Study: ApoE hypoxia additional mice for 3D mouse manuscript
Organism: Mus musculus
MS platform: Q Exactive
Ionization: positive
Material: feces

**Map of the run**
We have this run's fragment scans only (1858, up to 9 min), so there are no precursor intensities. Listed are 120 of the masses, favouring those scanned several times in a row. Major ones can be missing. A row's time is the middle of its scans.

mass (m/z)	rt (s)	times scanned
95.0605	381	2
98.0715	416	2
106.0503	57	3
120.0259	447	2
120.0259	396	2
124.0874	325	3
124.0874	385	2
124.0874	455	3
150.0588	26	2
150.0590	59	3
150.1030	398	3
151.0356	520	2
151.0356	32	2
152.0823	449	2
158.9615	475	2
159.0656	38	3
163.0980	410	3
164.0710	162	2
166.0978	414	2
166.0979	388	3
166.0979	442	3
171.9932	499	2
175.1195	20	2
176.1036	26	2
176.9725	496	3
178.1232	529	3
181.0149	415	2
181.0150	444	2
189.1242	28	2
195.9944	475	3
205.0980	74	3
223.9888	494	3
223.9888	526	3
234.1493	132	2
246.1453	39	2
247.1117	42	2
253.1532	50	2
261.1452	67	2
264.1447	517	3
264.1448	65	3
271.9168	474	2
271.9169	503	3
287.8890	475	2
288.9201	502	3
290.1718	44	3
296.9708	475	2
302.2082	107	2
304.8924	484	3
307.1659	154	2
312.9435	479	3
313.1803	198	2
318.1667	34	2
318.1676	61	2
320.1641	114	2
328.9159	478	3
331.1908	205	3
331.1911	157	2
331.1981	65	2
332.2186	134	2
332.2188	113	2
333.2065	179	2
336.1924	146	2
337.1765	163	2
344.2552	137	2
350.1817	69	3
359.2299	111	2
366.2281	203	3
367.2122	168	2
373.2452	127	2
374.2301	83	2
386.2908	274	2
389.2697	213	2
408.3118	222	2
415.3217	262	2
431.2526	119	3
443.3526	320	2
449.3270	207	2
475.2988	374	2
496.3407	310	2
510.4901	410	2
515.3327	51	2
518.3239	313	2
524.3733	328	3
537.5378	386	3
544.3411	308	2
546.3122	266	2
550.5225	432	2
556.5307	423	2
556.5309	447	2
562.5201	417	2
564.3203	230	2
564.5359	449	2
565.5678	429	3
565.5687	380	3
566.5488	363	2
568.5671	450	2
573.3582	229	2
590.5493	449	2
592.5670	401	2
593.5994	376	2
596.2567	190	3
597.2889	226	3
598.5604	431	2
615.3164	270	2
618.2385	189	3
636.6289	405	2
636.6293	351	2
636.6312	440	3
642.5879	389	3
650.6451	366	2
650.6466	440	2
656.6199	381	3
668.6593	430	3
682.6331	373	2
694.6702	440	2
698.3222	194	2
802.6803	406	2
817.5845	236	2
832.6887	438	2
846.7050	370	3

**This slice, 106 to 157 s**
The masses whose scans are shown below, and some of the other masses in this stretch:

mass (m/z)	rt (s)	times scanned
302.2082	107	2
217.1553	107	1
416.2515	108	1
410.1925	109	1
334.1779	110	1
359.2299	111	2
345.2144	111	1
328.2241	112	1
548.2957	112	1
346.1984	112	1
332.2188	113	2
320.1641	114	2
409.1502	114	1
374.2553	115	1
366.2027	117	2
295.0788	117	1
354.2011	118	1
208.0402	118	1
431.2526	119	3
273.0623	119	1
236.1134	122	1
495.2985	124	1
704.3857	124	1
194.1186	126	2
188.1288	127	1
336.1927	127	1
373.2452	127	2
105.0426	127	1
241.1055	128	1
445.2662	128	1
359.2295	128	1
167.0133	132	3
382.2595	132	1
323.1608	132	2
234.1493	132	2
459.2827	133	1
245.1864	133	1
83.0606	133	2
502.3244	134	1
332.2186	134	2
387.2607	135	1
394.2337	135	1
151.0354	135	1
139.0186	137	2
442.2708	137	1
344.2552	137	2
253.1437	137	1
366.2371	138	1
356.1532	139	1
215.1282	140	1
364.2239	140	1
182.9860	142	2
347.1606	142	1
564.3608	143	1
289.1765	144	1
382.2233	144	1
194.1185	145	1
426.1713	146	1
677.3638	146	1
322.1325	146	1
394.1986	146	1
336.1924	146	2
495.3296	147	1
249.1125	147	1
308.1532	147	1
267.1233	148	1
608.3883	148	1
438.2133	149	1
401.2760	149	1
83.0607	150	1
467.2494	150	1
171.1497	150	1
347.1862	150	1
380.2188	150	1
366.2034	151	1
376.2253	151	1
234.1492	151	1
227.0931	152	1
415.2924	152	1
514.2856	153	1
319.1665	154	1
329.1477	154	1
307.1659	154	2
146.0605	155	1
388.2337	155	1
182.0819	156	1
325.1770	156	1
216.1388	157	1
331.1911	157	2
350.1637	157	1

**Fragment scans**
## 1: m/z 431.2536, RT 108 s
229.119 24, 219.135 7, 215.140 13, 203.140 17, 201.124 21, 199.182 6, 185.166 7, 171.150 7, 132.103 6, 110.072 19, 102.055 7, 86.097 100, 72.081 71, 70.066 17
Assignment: Candidate ion formulas, none certain: C24H35N2O5+, score 0.12. Small ions: 171.150 C9H19N2O+, 132.103 C6H14NO2+, 110.072 C5H8N3+, 102.055 C4H8NO2+, 86.097 C5H12N+, 72.081 C4H10N+, 70.066 C4H8N+.

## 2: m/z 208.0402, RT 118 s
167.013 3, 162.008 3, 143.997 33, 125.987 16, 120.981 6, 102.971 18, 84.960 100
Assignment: Probably not a sample metabolite as such: calcium adduct ion, CaC7H10N3O2+.

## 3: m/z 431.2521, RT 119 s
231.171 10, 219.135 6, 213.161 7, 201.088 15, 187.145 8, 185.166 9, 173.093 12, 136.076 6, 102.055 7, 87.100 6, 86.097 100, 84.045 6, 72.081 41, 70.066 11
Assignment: Tentatively CCC(C)C(N)C(=O)NC(C)C(=O)NC(C(=O)NC(CCC(=O)O)C(=O)O)C(C)C or a related isomer (C19H34N4O7, [M+H]+).
Peaks: m/z 231.171 C11H23N2O3+; m/z 219.135 C9H19N2O4+; m/z 213.161 C11H21N2O2+; m/z 201.088 C8H13N2O4+; m/z 187.145 C9H19N2O2+; m/z 185.166 C10H21N2O+; m/z 173.093 C7H13N2O3+; m/z 136.076 C8H10NO+; m/z 102.055 C4H8NO2+; m/z 86.097 C5H12N+; m/z 84.045 C4H6NO+; m/z 72.081 C4H10N+; m/z 70.066 C4H8N+

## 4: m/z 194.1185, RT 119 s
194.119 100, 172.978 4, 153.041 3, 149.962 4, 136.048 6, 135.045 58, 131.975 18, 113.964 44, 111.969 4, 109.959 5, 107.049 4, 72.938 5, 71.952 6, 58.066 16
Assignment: Ion C11H16NO2+, likely [M+H]+ of C11H15NO2; structure open.
Peaks: m/z 194.119 C11H16NO2+ precursor; m/z 135.045 C8H7O2+ (loss of C3H9N); m/z 107.049 C7H7O+ (loss of C4H9NO); m/z 58.066 C3H8N+

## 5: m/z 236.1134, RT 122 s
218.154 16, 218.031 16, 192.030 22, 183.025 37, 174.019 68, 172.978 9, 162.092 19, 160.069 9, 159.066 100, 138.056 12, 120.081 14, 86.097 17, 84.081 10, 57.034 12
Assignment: Tentatively triacetin, CC(=O)OCC(COC(C)=O)OC(C)=O (C9H14O6, [M+NH4]+). Much of the strong signal is not assigned to this ion.

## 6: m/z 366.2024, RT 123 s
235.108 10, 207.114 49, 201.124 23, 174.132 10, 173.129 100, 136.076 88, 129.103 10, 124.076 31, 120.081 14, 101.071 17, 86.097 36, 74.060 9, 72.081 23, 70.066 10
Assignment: Tentatively Thr-Val-Phe, CC(C)C(NC(=O)C(N)C(C)O)C(=O)NC(Cc1ccccc1)C(=O)O or a related isomer (C18H27N3O5, [M+H]+). Class: Polypeptides.
Peaks: m/z 235.108 C12H15N2O3+; m/z 207.114 C11H15N2O2+; m/z 201.124 C9H17N2O3+; m/z 173.129 C8H17N2O2+; m/z 136.076 C8H10NO+; m/z 129.103 C6H13N2O+; m/z 124.076 C7H10NO+; m/z 120.081 C8H10N+; m/z 101.071 C4H9N2O+; m/z 86.097 C5H12N+; m/z 74.060 C3H8NO+; m/z 72.081 C4H10N+; m/z 70.066 C4H8N+

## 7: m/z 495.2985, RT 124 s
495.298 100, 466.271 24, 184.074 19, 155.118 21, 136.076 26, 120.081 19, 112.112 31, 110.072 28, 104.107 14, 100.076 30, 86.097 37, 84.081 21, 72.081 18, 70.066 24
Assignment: Candidate ion formulas, none certain: C21H39N10O2S+, score 0.29; C28H39N4O4+, score 0.21. Small ions: 155.118 C8H15N2O+, 136.076 C8H10NO+, 120.081 C8H10N+, 112.112 C7H14N+, 110.072 C5H8N3+, 104.107 C5H14NO+, 100.076 C5H10NO+, 86.097 C5H12N+, 84.081 C5H10N+, 72.081 C4H10N+, 70.066 C4H8N+.

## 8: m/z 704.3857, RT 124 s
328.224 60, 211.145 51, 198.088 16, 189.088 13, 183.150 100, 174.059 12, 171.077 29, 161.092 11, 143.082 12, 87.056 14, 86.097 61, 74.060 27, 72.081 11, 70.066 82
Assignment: Tentative composition C30H54N7O12+.
Peaks: m/z 328.224 C16H30N3O4+; m/z 211.145 C11H19N2O2+; m/z 198.088 C8H12N3O3+; m/z 189.088 C7H13N2O4+; m/z 183.150 C10H19N2O+; m/z 171.077 C7H11N2O3+; m/z 161.092 C6H13N2O3+; m/z 143.082 C6H11N2O2+; m/z 87.056 C3H7N2O+; m/z 86.097 C5H12N+; m/z 74.060 C3H8NO+; m/z 72.081 C4H10N+; m/z 70.066 C4H8N+

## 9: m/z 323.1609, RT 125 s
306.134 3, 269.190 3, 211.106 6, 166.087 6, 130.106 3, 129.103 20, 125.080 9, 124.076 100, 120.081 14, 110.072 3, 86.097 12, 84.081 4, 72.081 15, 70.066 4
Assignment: Candidate ion formulas, none certain: C16H23N2O5+, score 0.88. Top candidate: [M+H]+ of C16H22N2O5. If C16H23N2O5+: assigned ions: 166.087 C9H12NO2+, 129.103 C6H13N2O+, 124.076 C7H10NO+, 120.081 C8H10N+, 86.097 C5H12N+, 84.081 C5H10N+, 72.081 C4H10N+, 70.066 C4H8N+. Losses from the precursor: C8H13NO5 to 120.081.

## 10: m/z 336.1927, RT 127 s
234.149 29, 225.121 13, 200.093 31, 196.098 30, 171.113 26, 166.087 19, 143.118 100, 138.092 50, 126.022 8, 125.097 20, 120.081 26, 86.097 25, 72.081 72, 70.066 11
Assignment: Tentatively Ala-Val-Phe, CC(N)C(=O)NC(C(=O)NC(Cc1ccccc1)C(=O)O)C(C)C or a related isomer (C17H25N3O4, [M+H]+).
Candidates for C17H25N3O4 [M+H]+, with the chance of each: Ala-Val-Phe, CC(N)C(=O)NC(C(=O)NC(Cc1ccccc1)C(=O)O)C(C)C: 0.11; Gly-Leu-Phe, CC(C)CC(NC(=O)CN)C(=O)NC(Cc1ccccc1)C(=O)O: 0.10; none of these: 0.79
Peaks: m/z 234.149 C14H20NO2+; m/z 200.093 C9H14NO4+; m/z 196.098 C10H14NO3+; m/z 171.113 C8H15N2O2+; m/z 166.087 C9H12NO2+; m/z 143.118 C7H15N2O+; m/z 138.092 C8H12NO+; m/z 125.097 C8H13O+; m/z 120.081 C8H10N+; m/z 86.097 C5H12N+; m/z 72.081 C4H10N+; m/z 70.066 C4H8N+

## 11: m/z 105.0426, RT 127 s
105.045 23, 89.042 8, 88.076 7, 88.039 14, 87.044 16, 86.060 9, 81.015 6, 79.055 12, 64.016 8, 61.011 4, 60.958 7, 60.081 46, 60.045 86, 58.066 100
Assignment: Ion formula C4H6N2Na+; adduct and structure open. This ion alone may not settle the call.

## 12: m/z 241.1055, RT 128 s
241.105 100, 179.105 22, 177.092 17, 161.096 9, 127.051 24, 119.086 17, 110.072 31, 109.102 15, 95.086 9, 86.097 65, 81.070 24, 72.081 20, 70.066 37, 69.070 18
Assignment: Candidate ion formulas, none certain: C8H13N6O3+, score 0.31. Small ions: 110.072 C5H8N3+, 109.102 C8H13+, 95.086 C7H11+, 86.097 C5H12N+, 81.070 C6H9+, 72.081 C4H10N+, 70.066 C4H8N+, 69.070 C5H9+.

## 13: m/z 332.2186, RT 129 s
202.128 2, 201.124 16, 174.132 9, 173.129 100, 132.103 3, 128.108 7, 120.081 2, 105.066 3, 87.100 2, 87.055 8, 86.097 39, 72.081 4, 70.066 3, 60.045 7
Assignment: Ion C15H30N3O5+, likely [M+H]+ of C15H29N3O5; structure open. Class: Carboxylic acids and derivatives.
Candidates for C15H29N3O5 [M+H]+, with the chance of each: Ser-Ile-Ile, CCC(C)C(NC(=O)C(NC(=O)C(N)CO)C(C)CC)C(=O)O: 0.16; Ser-Ile-Leu, CCC(C)C(NC(=O)C(N)CO)C(=O)NC(CC(C)C)C(=O)O: 0.10; Ser-Leu-Leu, CC(C)CC(NC(=O)C(CC(C)C)NC(=O)C(N)CO)C(=O)O: 0.04; Ser-Leu-Ile, CCC(C)C(NC(=O)C(CC(C)C)NC(=O)C(N)CO)C(=O)O: 0.04; none of these: 0.66
Peaks: m/z 201.124 C9H17N2O3+; m/z 173.129 C8H17N2O2+; m/z 128.108 C7H14NO+; m/z 87.055 C3H7N2O+; m/z 86.097 C5H12N+; m/z 72.081 C4H10N+; m/z 60.045 C2H6NO+

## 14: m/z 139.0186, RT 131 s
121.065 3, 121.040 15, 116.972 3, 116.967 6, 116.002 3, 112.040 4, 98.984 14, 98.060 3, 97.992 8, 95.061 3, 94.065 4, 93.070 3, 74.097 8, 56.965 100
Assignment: Probably not a sample metabolite as such: calcium adduct ion, CaC4H7N2O+.

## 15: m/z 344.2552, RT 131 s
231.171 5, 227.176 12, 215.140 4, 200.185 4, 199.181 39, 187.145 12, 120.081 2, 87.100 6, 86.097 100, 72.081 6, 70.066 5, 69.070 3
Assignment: Ion C17H34N3O4+, likely [M+H]+ of C17H33N3O4; structure open.
Candidates for C17H33N3O4 [M+H]+, with the chance of each: Leu-Leu-Val, CC(C)CC(N)C(=O)NC(CC(C)C)C(=O)NC(C(=O)O)C(C)C: 0.05; Ile-Leu-Val, CCC(C)C(N)C(=O)NC(CC(C)C)C(=O)NC(C(=O)O)C(C)C: 0.03; Leu-Ile-Val, CCC(C)C(NC(=O)C(N)CC(C)C)C(=O)NC(C(=O)O)C(C)C: 0.03; none of these: 0.89
Peaks: m/z 231.171 C11H23N2O3+; m/z 227.176 C12H23N2O2+; m/z 199.181 C11H23N2O+; m/z 187.145 C9H19N2O2+; m/z 86.097 C5H12N+; m/z 72.081 C4H10N+; m/z 70.066 C4H8N+

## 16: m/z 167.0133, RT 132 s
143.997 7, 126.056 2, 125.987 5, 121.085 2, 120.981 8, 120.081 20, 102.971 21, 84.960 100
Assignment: Probably not a sample metabolite as such: calcium adduct ion, CaC5H7N2O2+.

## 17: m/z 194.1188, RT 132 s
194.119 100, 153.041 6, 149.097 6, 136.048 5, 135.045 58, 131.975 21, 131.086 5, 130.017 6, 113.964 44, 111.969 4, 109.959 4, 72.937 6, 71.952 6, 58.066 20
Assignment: Tentatively (4-carboxyphenyl)methyl-trimethylazanium, C[N+](C)(C)Cc1ccc(C(=O)O)cc1 (C11H16NO2, [M]+).
Candidates for C11H16NO2 [M]+, with the chance of each: (4-carboxyphenyl)methyl-trimethylazanium, C[N+](C)(C)Cc1ccc(C(=O)O)cc1: 0.58; none of these: 0.42
Peaks: m/z 194.119 C11H16NO2+ precursor; m/z 149.097 C10H13O+ (loss of CH3NO); m/z 135.045 C8H7O2+ (loss of C3H9N); m/z 131.086 C10H11+ (loss of CH5NO2); m/z 58.066 C3H8N+

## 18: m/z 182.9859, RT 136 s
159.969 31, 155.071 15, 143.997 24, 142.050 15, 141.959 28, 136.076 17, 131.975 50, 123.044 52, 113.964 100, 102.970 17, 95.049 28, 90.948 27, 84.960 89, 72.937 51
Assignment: Likely inorganic or metal-containing ion.

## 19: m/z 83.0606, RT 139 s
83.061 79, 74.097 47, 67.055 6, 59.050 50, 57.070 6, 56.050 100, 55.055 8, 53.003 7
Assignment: Tentatively Fomepizole, Cc1cn[nH]c1 (C4H6N2, [M+H]+). Class: Azoles.
Candidates for C4H6N2 [M+H]+, with the chance of each: Fomepizole, Cc1cn[nH]c1: 0.63; 4-methylimidazole, Cc1cnc[nH]1: 0.06; none of these: 0.31
Peaks: m/z 83.061 C4H7N2+ precursor; m/z 56.050 C3H6N+ (loss of HCN)

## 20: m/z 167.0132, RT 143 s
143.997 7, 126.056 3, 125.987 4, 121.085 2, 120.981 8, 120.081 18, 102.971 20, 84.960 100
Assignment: Probably not a sample metabolite as such: calcium adduct ion, CaC5H7N2O2+.

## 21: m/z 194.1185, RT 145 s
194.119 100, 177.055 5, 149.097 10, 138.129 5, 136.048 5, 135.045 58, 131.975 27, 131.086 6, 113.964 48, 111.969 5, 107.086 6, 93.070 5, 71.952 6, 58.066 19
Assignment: Tentatively (4-carboxyphenyl)methyl-trimethylazanium, C[N+](C)(C)Cc1ccc(C(=O)O)cc1 (C11H16NO2, [M]+).
Candidates for C11H16NO2 [M]+, with the chance of each: (4-carboxyphenyl)methyl-trimethylazanium, C[N+](C)(C)Cc1ccc(C(=O)O)cc1: 0.57; none of these: 0.43
Peaks: m/z 194.119 C11H16NO2+ precursor; m/z 149.097 C10H13O+ (loss of CH3NO); m/z 138.129 C9H16N+ (loss of C2O2); m/z 135.045 C8H7O2+ (loss of C3H9N); m/z 131.086 C10H11+ (loss of CH5NO2); m/z 107.086 C8H11+ (loss of C3H5NO2); m/z 93.070 C7H9+; m/z 58.066 C3H8N+

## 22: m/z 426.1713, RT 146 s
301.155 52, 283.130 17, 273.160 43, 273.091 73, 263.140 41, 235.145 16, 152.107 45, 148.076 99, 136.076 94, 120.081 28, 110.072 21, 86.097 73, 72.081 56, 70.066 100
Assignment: Candidate ion formulas, none certain: C19H28N3O6S+, score 0.12. Small ions: 152.107 C9H14NO+, 136.076 C8H10NO+, 120.081 C8H10N+, 110.072 C5H8N3+, 86.097 C5H12N+, 72.081 C4H10N+, 70.066 C4H8N+.

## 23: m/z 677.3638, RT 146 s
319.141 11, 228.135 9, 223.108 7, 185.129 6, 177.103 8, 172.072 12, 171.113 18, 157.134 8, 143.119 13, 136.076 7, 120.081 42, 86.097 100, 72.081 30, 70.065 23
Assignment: Small ions: 172.072 C6H10N3O3+, 171.113 C8H15N2O2+, 157.134 C8H17N2O+, 143.119 C7H15N2O+, 136.076 C8H10NO+, 120.081 C8H10N+, 86.097 C5H12N+, 72.081 C4H10N+, 70.065 C4H8N+.

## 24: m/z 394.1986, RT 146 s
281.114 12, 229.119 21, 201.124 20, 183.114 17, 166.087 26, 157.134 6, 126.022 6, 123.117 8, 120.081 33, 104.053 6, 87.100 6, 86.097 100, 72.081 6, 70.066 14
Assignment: Ion C19H28N3O6+, likely [M+H]+ of C19H27N3O6; structure open.
Peaks: m/z 281.114 C13H17N2O5+; m/z 229.119 C10H17N2O4+; m/z 201.124 C9H17N2O3+; m/z 183.114 C9H15N2O2+; m/z 166.087 C9H12NO2+; m/z 157.134 C8H17N2O+; m/z 123.117 C9H15+; m/z 120.081 C8H10N+; m/z 86.097 C5H12N+; m/z 72.081 C4H10N+; m/z 70.066 C4H8N+

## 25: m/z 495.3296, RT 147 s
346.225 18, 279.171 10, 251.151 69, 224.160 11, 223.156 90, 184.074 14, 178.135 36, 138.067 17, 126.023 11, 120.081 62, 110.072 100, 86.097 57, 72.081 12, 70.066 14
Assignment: Ion C24H43N6O5+, likely [M+H]+ of C24H42N6O5; structure open.
Peaks: m/z 346.225 C18H28N5O2+; m/z 279.171 C15H23N2O3+; m/z 251.151 C12H19N4O2+; m/z 223.156 C11H19N4O+; m/z 178.135 C10H16N3+; m/z 138.067 C6H8N3O+; m/z 120.081 C8H10N+; m/z 110.072 C5H8N3+; m/z 86.097 C5H12N+; m/z 72.081 C4H10N+; m/z 70.066 C4H8N+

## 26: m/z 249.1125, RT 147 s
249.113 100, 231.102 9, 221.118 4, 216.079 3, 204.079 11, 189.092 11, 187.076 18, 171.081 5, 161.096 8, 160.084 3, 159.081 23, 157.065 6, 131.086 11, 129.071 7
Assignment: Losses from the precursor: H2O to 231.102, CO to 221.118, C2H4O2 to 189.092. Small ions: 131.086 C10H11+, 129.071 C10H9+.

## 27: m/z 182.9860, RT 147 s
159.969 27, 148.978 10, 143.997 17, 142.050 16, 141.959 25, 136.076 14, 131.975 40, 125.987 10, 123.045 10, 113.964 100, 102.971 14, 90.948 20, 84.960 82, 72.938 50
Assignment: Likely inorganic or metal-containing ion.

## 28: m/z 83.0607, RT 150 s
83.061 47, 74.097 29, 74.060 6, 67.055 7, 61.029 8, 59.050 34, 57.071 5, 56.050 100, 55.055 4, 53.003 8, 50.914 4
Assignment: Tentatively Fomepizole, Cc1cn[nH]c1 (C4H6N2, [M+H]+). Class: Azoles.
Candidates for C4H6N2 [M+H]+, with the chance of each: Fomepizole, Cc1cn[nH]c1: 0.62; 4-methylimidazole, Cc1cnc[nH]1: 0.06; none of these: 0.32
Peaks: m/z 83.061 C4H7N2+ precursor; m/z 56.050 C3H6N+ (loss of HCN)

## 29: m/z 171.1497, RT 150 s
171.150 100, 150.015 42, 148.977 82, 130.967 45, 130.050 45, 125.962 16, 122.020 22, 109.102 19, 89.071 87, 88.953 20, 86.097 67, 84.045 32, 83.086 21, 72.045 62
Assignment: Tentative composition C9H19N2O+. This scan alone may not settle the call.

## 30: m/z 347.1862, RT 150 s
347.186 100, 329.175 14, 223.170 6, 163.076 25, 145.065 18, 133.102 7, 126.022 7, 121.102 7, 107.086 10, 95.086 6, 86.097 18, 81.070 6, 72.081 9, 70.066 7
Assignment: Losses from the precursor: H2O to 329.175. Small ions: 133.102 C10H13+, 121.102 C9H13+, 107.086 C8H11+, 95.086 C7H11+, 86.097 C5H12N+, 81.070 C6H9+, 72.081 C4H10N+, 70.066 C4H8N+.

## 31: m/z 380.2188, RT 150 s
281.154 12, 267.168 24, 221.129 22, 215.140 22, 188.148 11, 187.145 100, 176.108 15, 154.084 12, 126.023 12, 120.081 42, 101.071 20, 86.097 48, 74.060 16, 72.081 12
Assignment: Tentatively Ile-Thr-Phe, CCC(C)C(N)C(=O)NC(C(=O)NC(Cc1ccccc1)C(=O)O)C(C)O or a related isomer (C19H29N3O5, [M+H]+). Class: Polypeptides.
Peaks: m/z 281.154 C17H19N3O+•; m/z 221.129 C12H17N2O2+; m/z 215.140 C10H19N2O3+; m/z 187.145 C9H19N2O2+; m/z 176.108 C11H14NO+; m/z 120.081 C8H10N+; m/z 101.071 C4H9N2O+; m/z 86.097 C5H12N+; m/z 74.060 C3H8NO+; m/z 72.081 C4H10N+

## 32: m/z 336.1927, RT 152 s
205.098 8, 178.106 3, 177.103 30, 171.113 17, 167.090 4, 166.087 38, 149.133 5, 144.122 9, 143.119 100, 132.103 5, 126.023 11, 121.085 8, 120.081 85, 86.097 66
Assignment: Tentatively Gly-Leu-Phe, CC(C)CC(NC(=O)CN)C(=O)NC(Cc1ccccc1)C(=O)O or a related isomer (C17H25N3O4, [M+H]+).
Candidates for C17H25N3O4 [M+H]+, with the chance of each: Gly-Leu-Phe, CC(C)CC(NC(=O)CN)C(=O)NC(Cc1ccccc1)C(=O)O: 0.29; Gly-Phe-Leu, CC(C)CC(NC(=O)C(Cc1ccccc1)NC(=O)CN)C(=O)O: 0.05; Gly-Phe-Ile, CCC(C)C(NC(=O)C(Cc1ccccc1)NC(=O)CN)C(=O)O: 0.05; Gly-Ile-Phe, CCC(C)C(NC(=O)CN)C(=O)NC(Cc1ccccc1)C(=O)O: 0.05; none of these: 0.56
Peaks: m/z 205.098 C11H13N2O2+; m/z 177.103 C10H13N2O+; m/z 171.113 C8H15N2O2+; m/z 166.087 C9H12NO2+; m/z 149.133 C11H17+; m/z 143.119 C7H15N2O+; m/z 132.103 C6H14NO2+; m/z 120.081 C8H10N+; m/z 86.097 C5H12N+

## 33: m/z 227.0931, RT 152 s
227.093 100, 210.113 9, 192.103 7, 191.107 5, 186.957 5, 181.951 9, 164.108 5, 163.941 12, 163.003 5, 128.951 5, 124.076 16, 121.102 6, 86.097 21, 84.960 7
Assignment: Tentative composition C12H11N4O+. The call may need more than this one scan.

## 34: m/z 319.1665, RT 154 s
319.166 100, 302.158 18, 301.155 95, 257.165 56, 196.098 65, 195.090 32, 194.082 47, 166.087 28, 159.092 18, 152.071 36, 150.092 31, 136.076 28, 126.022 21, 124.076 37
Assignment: Ion C17H23N2O4+, likely [M+H]+ of C17H22N2O4; structure open.
Peaks: m/z 319.166 C17H23N2O4+ precursor; m/z 301.155 C17H21N2O3+ (loss of H2O); m/z 257.165 C16H21N2O+ (loss of CH2O3); m/z 196.098 C10H14NO3+; m/z 195.090 C10H13NO3+•; m/z 194.082 C10H12NO3+; m/z 166.087 C9H12NO2+; m/z 159.092 C10H11N2+; m/z 152.071 C8H10NO2+; m/z 150.092 C9H12NO+; m/z 136.076 C8H10NO+; m/z 124.076 C7H10NO+

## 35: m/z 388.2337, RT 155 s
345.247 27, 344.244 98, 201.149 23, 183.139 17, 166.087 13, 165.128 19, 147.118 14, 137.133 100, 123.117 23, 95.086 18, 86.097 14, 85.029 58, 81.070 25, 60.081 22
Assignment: A weak lead: CAR 12:2;O3, C19H33NO7, [M+H]+.
Peaks: m/z 344.244 C18H34NO5+ (loss of CO2); m/z 201.149 C11H21O3+; m/z 183.139 C11H19O2+; m/z 166.087 C9H12NO2+; m/z 165.128 C11H17O+; m/z 147.118 C11H15+; m/z 137.133 C10H17+; m/z 123.117 C9H15+; m/z 95.086 C7H11+; m/z 86.097 C5H12N+; m/z 85.029 C4H5O2+; m/z 81.070 C6H9+; m/z 60.081 C3H10N+

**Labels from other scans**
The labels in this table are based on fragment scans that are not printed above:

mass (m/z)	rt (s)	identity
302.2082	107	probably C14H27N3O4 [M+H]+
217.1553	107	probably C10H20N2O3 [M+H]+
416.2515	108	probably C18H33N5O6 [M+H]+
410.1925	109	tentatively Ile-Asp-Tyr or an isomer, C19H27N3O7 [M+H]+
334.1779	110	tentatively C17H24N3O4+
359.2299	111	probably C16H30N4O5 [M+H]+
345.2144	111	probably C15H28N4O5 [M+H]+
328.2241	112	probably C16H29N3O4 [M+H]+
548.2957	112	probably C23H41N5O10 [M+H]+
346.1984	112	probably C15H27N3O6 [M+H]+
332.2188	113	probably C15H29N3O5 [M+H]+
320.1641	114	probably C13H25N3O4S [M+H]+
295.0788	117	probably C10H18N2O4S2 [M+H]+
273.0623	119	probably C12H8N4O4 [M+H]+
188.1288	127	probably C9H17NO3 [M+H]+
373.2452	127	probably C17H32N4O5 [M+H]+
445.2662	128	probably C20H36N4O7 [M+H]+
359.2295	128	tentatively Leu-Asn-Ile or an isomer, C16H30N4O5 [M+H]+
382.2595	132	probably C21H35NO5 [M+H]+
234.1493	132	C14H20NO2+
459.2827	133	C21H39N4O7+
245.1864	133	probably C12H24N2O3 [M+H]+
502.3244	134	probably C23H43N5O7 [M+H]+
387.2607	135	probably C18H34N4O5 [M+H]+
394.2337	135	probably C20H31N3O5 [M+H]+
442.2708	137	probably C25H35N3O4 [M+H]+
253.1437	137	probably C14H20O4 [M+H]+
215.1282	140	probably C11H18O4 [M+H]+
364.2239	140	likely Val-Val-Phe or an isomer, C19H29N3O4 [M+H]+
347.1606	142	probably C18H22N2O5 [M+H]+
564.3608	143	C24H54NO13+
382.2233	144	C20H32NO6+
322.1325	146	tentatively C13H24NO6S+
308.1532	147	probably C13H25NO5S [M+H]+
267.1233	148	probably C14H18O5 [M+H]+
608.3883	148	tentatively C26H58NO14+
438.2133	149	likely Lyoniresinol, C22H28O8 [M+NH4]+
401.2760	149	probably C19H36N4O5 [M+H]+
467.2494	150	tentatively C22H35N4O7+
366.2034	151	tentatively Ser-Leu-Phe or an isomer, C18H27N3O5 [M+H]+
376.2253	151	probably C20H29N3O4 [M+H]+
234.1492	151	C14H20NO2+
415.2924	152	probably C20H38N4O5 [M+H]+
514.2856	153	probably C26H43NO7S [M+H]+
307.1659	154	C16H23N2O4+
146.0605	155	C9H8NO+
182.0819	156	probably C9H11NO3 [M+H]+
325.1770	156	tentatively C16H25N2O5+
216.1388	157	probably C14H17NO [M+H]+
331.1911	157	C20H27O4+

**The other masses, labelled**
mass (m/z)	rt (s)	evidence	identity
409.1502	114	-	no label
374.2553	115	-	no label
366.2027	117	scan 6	tentatively Thr-Val-Phe or an isomer, C18H27N3O5 [M+H]+
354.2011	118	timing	probably [M+Na]+ of the molecule that gives 332.2188 (C15H29N3O5)
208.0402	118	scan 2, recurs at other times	probably a calcium adduct ion (perhaps background, or a peak's tail)
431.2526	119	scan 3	tentatively CCC(C)C(N)C(=O)NC(C)C(=O)NC(C(=O)NC(CCC(=O)O)C(=O)O)C(C)C or an isomer, C19H34N4O7 [M+H]+
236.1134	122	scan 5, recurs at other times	tentatively triacetin, C9H14O6 [M+NH4]+ (the spectrum may be mixed) (perhaps background, or a peak's tail)
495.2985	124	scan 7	no label
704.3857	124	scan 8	tentatively C30H54N7O12+
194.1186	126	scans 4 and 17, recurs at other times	tentatively (4-carboxyphenyl)methyl-trimethylazanium, C11H16NO2 [M]+, usually a lab contaminant (perhaps background, or a peak's tail)
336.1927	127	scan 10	tentatively Ala-Val-Phe or an isomer, C17H25N3O4 [M+H]+
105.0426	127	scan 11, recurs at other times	probably C4H6N2Na+ (perhaps background, or a peak's tail)
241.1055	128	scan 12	no label
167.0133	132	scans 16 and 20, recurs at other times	probably a calcium adduct ion (perhaps background, or a peak's tail)
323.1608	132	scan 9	no label
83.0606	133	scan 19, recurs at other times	tentatively Fomepizole, C4H6N2 [M+H]+ (perhaps background, or a peak's tail)
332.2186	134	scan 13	probably C15H29N3O5 [M+H]+
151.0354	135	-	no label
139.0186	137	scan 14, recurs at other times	probably a calcium adduct ion (perhaps background, or a peak's tail)
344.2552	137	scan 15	probably C17H33N3O4 [M+H]+
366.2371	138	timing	probably [M+Na]+ of the molecule that gives 344.2552 (C17H33N3O4)
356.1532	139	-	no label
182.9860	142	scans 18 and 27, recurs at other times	probably an inorganic or metal-containing ion (perhaps background, or a peak's tail)
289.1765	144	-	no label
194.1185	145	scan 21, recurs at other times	tentatively (4-carboxyphenyl)methyl-trimethylazanium, C11H16NO2 [M]+, usually a lab contaminant (perhaps background, or a peak's tail)
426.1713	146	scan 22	no label
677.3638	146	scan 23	no label
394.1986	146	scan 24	probably C19H27N3O6 [M+H]+
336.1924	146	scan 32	tentatively Gly-Leu-Phe or an isomer, C17H25N3O4 [M+H]+
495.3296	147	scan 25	probably C24H42N6O5 [M+H]+
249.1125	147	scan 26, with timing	probably [M+H-H2O]+ of the molecule that gives 267.1233 (C14H18O5)
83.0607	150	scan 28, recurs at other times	tentatively Fomepizole, C4H6N2 [M+H]+ (perhaps background, or a peak's tail)
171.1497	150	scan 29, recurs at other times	tentatively C9H19N2O+ (perhaps background, or a peak's tail)
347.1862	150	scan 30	no label
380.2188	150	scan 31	tentatively Ile-Thr-Phe or an isomer, C19H29N3O5 [M+H]+
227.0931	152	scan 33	tentatively C12H11N4O+
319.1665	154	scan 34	probably C17H22N2O4 [M+H]+
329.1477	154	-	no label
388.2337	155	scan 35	tentatively CAR 12:2;O3, C19H33NO7 [M+H]+
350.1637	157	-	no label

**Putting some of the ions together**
- At 113 s, 2 masses probably come from one molecule, C15H29N3O5: 332.2188 [M+H]+ and 354.2011 [M+Na]+.
- At 137 s, 2 masses probably come from one molecule, C17H33N3O4: 344.2552 [M+H]+ and 366.2371 [M+Na]+.
- At 148 s, 2 masses probably come from one molecule, C14H18O5: 267.1233 [M+H]+ and 249.1125 [M+H-H2O]+.